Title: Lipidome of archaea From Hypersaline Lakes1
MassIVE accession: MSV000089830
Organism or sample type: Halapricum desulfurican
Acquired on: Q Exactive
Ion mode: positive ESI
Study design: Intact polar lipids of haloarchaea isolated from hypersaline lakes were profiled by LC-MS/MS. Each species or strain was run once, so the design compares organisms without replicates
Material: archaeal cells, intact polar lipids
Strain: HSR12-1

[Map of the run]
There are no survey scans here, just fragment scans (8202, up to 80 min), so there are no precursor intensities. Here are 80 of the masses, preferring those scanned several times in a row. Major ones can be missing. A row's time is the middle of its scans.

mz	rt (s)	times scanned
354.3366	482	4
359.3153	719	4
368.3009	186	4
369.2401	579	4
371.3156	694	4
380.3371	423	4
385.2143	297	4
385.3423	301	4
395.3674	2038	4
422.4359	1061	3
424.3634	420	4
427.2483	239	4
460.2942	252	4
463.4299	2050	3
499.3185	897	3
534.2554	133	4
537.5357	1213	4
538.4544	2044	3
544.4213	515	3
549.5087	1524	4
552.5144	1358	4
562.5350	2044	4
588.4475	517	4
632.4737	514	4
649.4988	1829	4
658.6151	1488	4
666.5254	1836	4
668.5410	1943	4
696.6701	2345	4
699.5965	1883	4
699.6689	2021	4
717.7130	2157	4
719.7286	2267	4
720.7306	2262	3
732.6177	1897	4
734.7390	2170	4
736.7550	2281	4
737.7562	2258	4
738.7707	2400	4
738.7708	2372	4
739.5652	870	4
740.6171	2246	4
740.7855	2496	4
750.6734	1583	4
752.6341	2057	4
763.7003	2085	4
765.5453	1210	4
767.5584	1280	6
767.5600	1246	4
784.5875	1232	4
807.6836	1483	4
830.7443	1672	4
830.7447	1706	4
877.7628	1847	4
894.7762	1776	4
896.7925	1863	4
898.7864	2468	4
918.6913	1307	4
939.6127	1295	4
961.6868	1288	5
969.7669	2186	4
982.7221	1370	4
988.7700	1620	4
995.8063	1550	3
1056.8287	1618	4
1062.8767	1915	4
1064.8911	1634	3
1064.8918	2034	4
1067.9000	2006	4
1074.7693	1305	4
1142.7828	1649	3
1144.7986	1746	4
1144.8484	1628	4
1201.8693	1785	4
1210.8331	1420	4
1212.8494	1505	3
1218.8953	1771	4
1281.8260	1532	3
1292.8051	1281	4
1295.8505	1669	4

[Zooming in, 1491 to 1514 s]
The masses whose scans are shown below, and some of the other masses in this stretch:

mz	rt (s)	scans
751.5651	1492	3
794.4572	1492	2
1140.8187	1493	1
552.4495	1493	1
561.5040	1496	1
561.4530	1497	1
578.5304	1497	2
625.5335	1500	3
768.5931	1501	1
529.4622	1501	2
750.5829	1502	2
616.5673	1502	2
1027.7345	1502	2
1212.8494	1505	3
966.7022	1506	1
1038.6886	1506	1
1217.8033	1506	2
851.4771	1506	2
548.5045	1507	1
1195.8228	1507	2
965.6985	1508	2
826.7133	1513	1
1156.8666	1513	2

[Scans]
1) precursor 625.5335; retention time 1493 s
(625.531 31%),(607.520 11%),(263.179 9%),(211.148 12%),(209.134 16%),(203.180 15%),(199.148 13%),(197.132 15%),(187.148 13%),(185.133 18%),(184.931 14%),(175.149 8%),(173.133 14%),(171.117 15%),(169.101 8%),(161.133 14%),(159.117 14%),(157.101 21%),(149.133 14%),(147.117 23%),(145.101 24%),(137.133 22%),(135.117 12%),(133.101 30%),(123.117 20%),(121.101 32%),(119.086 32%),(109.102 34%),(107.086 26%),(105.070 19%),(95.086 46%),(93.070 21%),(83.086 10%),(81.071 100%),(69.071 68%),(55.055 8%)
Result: Best ion formula, uncertain: C45H69O+. Confidence 0.58.
Peak assignments: 625.531 C45H69O+ precursor; 209.134 C16H17+; 203.180 C15H23+; 187.148 C14H19+; 185.133 C14H17+; 175.149 C13H19+; 173.133 C13H17+; 171.117 C13H15+; 169.101 C13H13+; 161.133 C12H17+; 159.117 C12H15+; 157.101 C12H13+; 149.133 C11H17+; 147.117 C11H15+; 145.101 C11H13+; 137.133 C10H17+; 135.117 C10H15+; 133.101 C10H13+; 123.117 C9H15+; 121.101 C9H13+; 119.086 C9H11+; 109.102 C8H13+; 107.086 C8H11+; 105.070 C8H9+; 95.086 C7H11+; 93.070 C7H9+; 83.086 C6H11+; 81.071 C6H9+; 69.071 C5H9+; 55.055 C4H7+

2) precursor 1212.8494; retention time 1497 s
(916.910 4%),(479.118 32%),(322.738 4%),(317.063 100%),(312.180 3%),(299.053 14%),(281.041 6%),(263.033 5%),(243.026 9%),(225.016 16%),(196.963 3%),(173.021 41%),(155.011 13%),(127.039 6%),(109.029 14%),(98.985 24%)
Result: Low-mass fragments fit 127.039 C6H7O3+, 109.029 C6H5O2+.

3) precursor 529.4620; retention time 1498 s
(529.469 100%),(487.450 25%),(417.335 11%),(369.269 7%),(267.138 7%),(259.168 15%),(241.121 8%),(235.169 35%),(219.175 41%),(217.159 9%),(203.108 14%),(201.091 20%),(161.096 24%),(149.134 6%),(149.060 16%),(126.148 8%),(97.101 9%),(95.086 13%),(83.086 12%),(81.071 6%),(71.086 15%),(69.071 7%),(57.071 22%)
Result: Low-mass fragments fit 97.101 C7H13+, 95.086 C7H11+, 83.086 C6H11+, 81.071 C6H9+, 71.086 C5H11+, 69.071 C5H9+, 57.071 C4H9+.

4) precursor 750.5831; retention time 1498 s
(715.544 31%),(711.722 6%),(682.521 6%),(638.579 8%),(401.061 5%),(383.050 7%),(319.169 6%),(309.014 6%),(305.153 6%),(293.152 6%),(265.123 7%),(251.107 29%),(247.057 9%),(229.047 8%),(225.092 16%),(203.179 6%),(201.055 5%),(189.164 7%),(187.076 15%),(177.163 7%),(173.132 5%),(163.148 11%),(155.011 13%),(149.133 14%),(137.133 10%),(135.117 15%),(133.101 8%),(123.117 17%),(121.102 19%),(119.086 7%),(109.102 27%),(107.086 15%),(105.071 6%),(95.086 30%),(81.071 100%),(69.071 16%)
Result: Ion C51H76NO3+, likely [M+NH4]+ of C51H72O3; structure open. Confidence 0.89. Likely class: Prenol lipids.
Peak assignments: 682.521 C46H68NO3+ loss of C5H8; 265.123 C18H17O2+; 251.107 C17H15O2+; 225.092 C15H13O2+; 203.179 C15H23+; 201.055 C12H9O3+; 189.164 C14H21+; 187.076 C12H11O2+; 163.148 C12H19+; 149.133 C11H17+; 137.133 C10H17+; 135.117 C10H15+; 133.101 C10H13+; 123.117 C9H15+; 121.102 C9H13+; 119.086 C9H11+; 109.102 C8H13+; 107.086 C8H11+; 105.071 C8H9+; 95.086 C7H11+; 81.071 C6H9+; 69.071 C5H9+

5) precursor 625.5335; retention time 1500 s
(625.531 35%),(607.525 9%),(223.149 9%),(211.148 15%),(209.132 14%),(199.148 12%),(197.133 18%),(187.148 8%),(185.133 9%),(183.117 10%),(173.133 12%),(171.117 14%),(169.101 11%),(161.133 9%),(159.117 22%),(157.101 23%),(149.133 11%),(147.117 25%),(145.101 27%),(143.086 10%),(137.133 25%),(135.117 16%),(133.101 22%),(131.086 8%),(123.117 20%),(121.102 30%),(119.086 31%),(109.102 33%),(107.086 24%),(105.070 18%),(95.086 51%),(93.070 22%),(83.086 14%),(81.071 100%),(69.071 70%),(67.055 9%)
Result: Best ion formula, uncertain: C45H69O+. Confidence 0.58.
Peak assignments: 625.531 C45H69O+ precursor; 223.149 C17H19+; 211.148 C16H19+; 199.148 C15H19+; 197.133 C15H17+; 185.133 C14H17+; 183.117 C14H15+; 173.133 C13H17+; 171.117 C13H15+; 169.101 C13H13+; 161.133 C12H17+; 159.117 C12H15+; 157.101 C12H13+; 149.133 C11H17+; 147.117 C11H15+; 145.101 C11H13+; 143.086 C11H11+; 137.133 C10H17+; 135.117 C10H15+; 133.101 C10H13+; 131.086 C10H11+; 123.117 C9H15+; 121.102 C9H13+; 119.086 C9H11+; 109.102 C8H13+; 107.086 C8H11+; 105.070 C8H9+; 95.086 C7H11+; 93.070 C7H9+; 83.086 C6H11+; 81.071 C6H9+; 69.071 C5H9+; 67.055 C5H7+

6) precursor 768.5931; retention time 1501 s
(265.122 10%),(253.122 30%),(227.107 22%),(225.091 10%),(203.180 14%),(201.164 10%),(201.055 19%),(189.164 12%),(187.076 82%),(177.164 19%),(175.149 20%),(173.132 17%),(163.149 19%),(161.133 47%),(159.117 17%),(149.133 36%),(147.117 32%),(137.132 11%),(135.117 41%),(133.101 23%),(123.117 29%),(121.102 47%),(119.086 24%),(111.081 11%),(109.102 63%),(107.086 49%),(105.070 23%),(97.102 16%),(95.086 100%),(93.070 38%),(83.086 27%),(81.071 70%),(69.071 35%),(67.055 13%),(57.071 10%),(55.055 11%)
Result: Ion C51H78NO4+, likely [M+NH4]+ of C51H74O4; structure open. Confidence 0.76.
Peak assignments: 225.091 C15H13O2+; 203.180 C15H23+; 201.164 C15H21+; 201.055 C12H9O3+; 189.164 C14H21+; 187.076 C12H11O2+; 177.164 C13H21+; 175.149 C13H19+; 173.132 C13H17+; 163.149 C12H19+; 161.133 C12H17+; 159.117 C12H15+; 149.133 C11H17+; 147.117 C11H15+; 137.132 C10H17+; 135.117 C10H15+; 133.101 C10H13+; 123.117 C9H15+; 121.102 C9H13+; 119.086 C9H11+; 111.081 C7H11O+; 109.102 C8H13+; 107.086 C8H11+; 105.070 C8H9+; 97.102 C7H13+; 95.086 C7H11+; 93.070 C7H9+; 83.086 C6H11+; 81.071 C6H9+; 69.071 C5H9+; 67.055 C5H7+; 57.071 C4H9+; 55.055 C4H7+

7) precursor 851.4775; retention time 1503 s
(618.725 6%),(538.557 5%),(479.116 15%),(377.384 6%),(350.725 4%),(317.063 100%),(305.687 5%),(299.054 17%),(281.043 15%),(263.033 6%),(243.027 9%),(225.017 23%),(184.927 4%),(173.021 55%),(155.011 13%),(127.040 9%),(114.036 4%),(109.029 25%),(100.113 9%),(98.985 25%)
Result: Low-mass fragments fit 127.040 C6H7O3+, 109.029 C6H5O2+, 100.113 C6H14N+.

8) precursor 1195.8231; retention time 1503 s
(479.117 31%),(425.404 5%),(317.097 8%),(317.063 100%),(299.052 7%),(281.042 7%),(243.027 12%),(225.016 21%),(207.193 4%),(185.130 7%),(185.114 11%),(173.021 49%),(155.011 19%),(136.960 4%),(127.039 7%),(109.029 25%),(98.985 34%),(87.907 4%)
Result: Low-mass fragments fit 127.039 C6H7O3+, 109.029 C6H5O2+.

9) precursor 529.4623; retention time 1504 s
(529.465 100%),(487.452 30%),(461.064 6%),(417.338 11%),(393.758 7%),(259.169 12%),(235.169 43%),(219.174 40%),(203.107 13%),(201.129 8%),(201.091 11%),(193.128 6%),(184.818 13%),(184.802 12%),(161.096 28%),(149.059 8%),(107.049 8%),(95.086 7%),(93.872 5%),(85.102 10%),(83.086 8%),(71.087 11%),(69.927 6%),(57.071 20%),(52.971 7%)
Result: Best ion formula, uncertain: C35H61O3+. Confidence 0.54.
Peak assignments: 529.465 C35H61O3+ precursor; 417.338 C27H45O3+; 235.169 C15H23O2+; 219.174 C15H23O+; 203.107 C13H15O2+; 201.129 C14H17O+; 201.091 C13H13O2+; 161.096 C11H13O+; 149.059 C9H9O2+; 107.049 C7H7O+; 95.086 C7H11+; 85.102 C6H13+; 83.086 C6H11+; 71.087 C5H11+; 57.071 C4H9+

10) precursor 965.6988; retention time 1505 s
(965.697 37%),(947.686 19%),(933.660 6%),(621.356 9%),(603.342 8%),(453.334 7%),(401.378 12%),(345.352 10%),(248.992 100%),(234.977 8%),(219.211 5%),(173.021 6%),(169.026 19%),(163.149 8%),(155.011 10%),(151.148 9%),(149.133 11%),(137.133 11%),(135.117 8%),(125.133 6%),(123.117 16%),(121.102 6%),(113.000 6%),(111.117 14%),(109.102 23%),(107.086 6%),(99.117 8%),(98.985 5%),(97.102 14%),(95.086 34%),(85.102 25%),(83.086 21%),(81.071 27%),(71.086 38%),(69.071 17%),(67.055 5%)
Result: Low-mass fragments fit 163.149 C12H19+, 151.148 C11H19+, 137.133 C10H17+, 135.117 C10H15+, 125.133 C9H17+, 123.117 C9H15+, 121.102 C9H13+, 111.117 C8H15+, 109.102 C8H13+, 107.086 C8H11+, 99.117 C7H15+, 97.102 C7H13+, 95.086 C7H11+, 85.102 C6H13+, 83.086 C6H11+, 81.071 C6H9+, 67.055 C5H7+.

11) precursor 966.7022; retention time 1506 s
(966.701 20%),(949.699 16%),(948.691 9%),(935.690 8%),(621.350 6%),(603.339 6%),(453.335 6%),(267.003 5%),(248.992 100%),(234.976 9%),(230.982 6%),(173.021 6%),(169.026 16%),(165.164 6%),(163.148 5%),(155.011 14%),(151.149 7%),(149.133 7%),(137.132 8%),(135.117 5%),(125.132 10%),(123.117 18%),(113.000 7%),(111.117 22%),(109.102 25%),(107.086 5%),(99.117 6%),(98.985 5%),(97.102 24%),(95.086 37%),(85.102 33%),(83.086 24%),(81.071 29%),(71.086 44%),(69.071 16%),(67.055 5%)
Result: Low-mass fragments fit 165.164 C12H21+, 163.148 C12H19+, 151.149 C11H19+, 149.133 C11H17+, 135.117 C10H15+, 123.117 C9H15+, 111.117 C8H15+, 109.102 C8H13+, 107.086 C8H11+, 99.117 C7H15+, 97.102 C7H13+, 95.086 C7H11+, 85.102 C6H13+, 83.086 C6H11+, 81.071 C6H9+, 69.071 C5H9+.

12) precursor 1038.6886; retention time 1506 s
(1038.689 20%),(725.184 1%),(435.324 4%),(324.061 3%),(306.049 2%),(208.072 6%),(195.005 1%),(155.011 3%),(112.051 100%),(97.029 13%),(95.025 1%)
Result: Tentatively CDP-2,3-bis-O-(phytanyl)-glycerol, CC(C)CCCC(C)CCCC(C)CCCC(C)CCOCC(COP(=O)(O)OP(=O)(O)OCC1OC(n2ccc(N)nc2=O)C(O)C1O)OCCC(C)CCCC(C)CCCC(C)CCCC(C)C or a related isomer (C52H101N3O13P2, [M+H]+). Confidence 0.51.
Peak assignments: 1038.689 C52H102N3O13P2+ precursor; 112.051 C4H6N3O+; 97.029 C5H5O2+
Ranked candidates for C52H101N3O13P2 [M+H]+: CDP-2,3-bis-O-(phytanyl)-glycerol, CC(C)CCCC(C)CCCC(C)CCCC(C)CCOCC(COP(=O)(O)OP(=O)(O)OCC1OC(n2ccc(N)nc2=O)C(O)C1O)OCCC(C)CCCC(C)CCCC(C)CCCC(C)C, p=0.30; none of these, p=0.70

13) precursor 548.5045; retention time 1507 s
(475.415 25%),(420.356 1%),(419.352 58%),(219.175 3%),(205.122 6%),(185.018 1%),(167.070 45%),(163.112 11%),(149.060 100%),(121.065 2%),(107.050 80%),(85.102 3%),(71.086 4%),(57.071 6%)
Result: Likely Irganox 1076, CCCCCCCCCCCCCCCCCCOC(=O)CCc1cc(C(C)(C)C)c(O)c(C(C)(C)C)c1 or a close isomer (C35H62O3, [M+NH4]+). Confidence 0.73. Likely class: Fatty Acyls.
Peak assignments: 205.122 C13H17O2+; 167.070 C9H11O3+; 163.112 C11H15O+; 149.060 C9H9O2+; 107.050 C7H7O+; 57.071 C4H9+

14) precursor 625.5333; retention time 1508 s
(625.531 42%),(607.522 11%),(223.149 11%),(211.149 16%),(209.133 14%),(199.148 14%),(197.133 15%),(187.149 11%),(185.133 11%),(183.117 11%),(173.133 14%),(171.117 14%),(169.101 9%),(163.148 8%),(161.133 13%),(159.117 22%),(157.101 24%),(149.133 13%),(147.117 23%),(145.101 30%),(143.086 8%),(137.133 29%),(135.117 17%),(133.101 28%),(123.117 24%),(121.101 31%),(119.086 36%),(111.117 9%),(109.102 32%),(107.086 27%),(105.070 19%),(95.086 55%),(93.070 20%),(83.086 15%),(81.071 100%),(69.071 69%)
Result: Best ion formula, uncertain: C45H69O+. Confidence 0.58.
Peak assignments: 625.531 C45H69O+ precursor; 223.149 C17H19+; 211.149 C16H19+; 209.133 C16H17+; 199.148 C15H19+; 197.133 C15H17+; 187.149 C14H19+; 185.133 C14H17+; 183.117 C14H15+; 173.133 C13H17+; 171.117 C13H15+; 169.101 C13H13+; 163.148 C12H19+; 161.133 C12H17+; 159.117 C12H15+; 157.101 C12H13+; 149.133 C11H17+; 147.117 C11H15+; 145.101 C11H13+; 143.086 C11H11+; 137.133 C10H17+; 135.117 C10H15+; 133.101 C10H13+; 123.117 C9H15+; 121.101 C9H13+; 119.086 C9H11+; 111.117 C8H15+; 109.102 C8H13+; 107.086 C8H11+; 105.070 C8H9+; 95.086 C7H11+; 93.070 C7H9+; 83.086 C6H11+; 81.071 C6H9+; 69.071 C5H9+

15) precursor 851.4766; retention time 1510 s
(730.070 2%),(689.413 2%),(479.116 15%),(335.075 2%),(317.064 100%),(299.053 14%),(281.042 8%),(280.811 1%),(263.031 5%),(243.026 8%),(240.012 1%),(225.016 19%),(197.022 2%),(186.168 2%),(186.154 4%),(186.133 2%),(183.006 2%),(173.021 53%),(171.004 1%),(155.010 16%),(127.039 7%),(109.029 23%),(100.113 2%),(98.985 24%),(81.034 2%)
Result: Low-mass fragments fit 127.039 C6H7O3+, 109.029 C6H5O2+.

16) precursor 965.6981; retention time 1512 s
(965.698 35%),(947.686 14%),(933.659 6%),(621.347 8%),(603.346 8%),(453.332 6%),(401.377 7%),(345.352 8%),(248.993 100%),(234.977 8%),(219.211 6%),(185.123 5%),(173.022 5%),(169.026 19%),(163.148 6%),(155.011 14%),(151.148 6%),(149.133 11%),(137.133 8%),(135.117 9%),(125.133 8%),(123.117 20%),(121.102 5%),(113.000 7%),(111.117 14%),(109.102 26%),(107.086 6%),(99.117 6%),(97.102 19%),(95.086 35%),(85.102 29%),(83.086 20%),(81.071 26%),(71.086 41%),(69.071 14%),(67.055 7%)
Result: Low-mass fragments fit 151.148 C11H19+, 149.133 C11H17+, 137.133 C10H17+, 135.117 C10H15+, 125.133 C9H17+, 123.117 C9H15+, 121.102 C9H13+, 111.117 C8H15+, 109.102 C8H13+, 107.086 C8H11+, 99.117 C7H15+, 97.102 C7H13+, 95.086 C7H11+, 85.102 C6H13+, 83.086 C6H11+, 81.071 C6H9+.

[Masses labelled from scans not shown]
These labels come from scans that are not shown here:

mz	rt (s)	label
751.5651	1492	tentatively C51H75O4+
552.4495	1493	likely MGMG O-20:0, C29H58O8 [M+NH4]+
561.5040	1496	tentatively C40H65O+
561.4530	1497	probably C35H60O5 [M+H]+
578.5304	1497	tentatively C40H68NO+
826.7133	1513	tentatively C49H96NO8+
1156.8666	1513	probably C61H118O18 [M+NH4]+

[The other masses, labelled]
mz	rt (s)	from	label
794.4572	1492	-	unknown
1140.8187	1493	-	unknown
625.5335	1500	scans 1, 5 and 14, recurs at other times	tentatively C45H69O+ (perhaps background, or a peak's tail)
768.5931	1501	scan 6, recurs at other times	probably C51H74O4 [M+NH4]+ (perhaps background, or a peak's tail)
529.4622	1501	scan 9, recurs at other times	tentatively C35H61O3+ (perhaps background, or a peak's tail)
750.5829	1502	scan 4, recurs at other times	probably C51H72O3 [M+NH4]+ (perhaps background, or a peak's tail)
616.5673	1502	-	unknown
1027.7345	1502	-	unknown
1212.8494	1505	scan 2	unknown
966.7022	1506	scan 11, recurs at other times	unknown (perhaps background, or a peak's tail)
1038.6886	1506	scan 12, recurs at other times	tentatively CDP-2,3-bis-O-(phytanyl)-glycerol or an isomer, C52H101N3O13P2 [M+H]+ (perhaps background, or a peak's tail)
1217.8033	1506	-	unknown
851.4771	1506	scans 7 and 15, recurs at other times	unknown (perhaps background, or a peak's tail)
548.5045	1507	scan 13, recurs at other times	likely Irganox 1076 or an isomer, C35H62O3 [M+NH4]+, usually a lab contaminant (perhaps background, or a peak's tail)
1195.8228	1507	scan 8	unknown
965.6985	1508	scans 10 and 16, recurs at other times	unknown (perhaps background, or a peak's tail)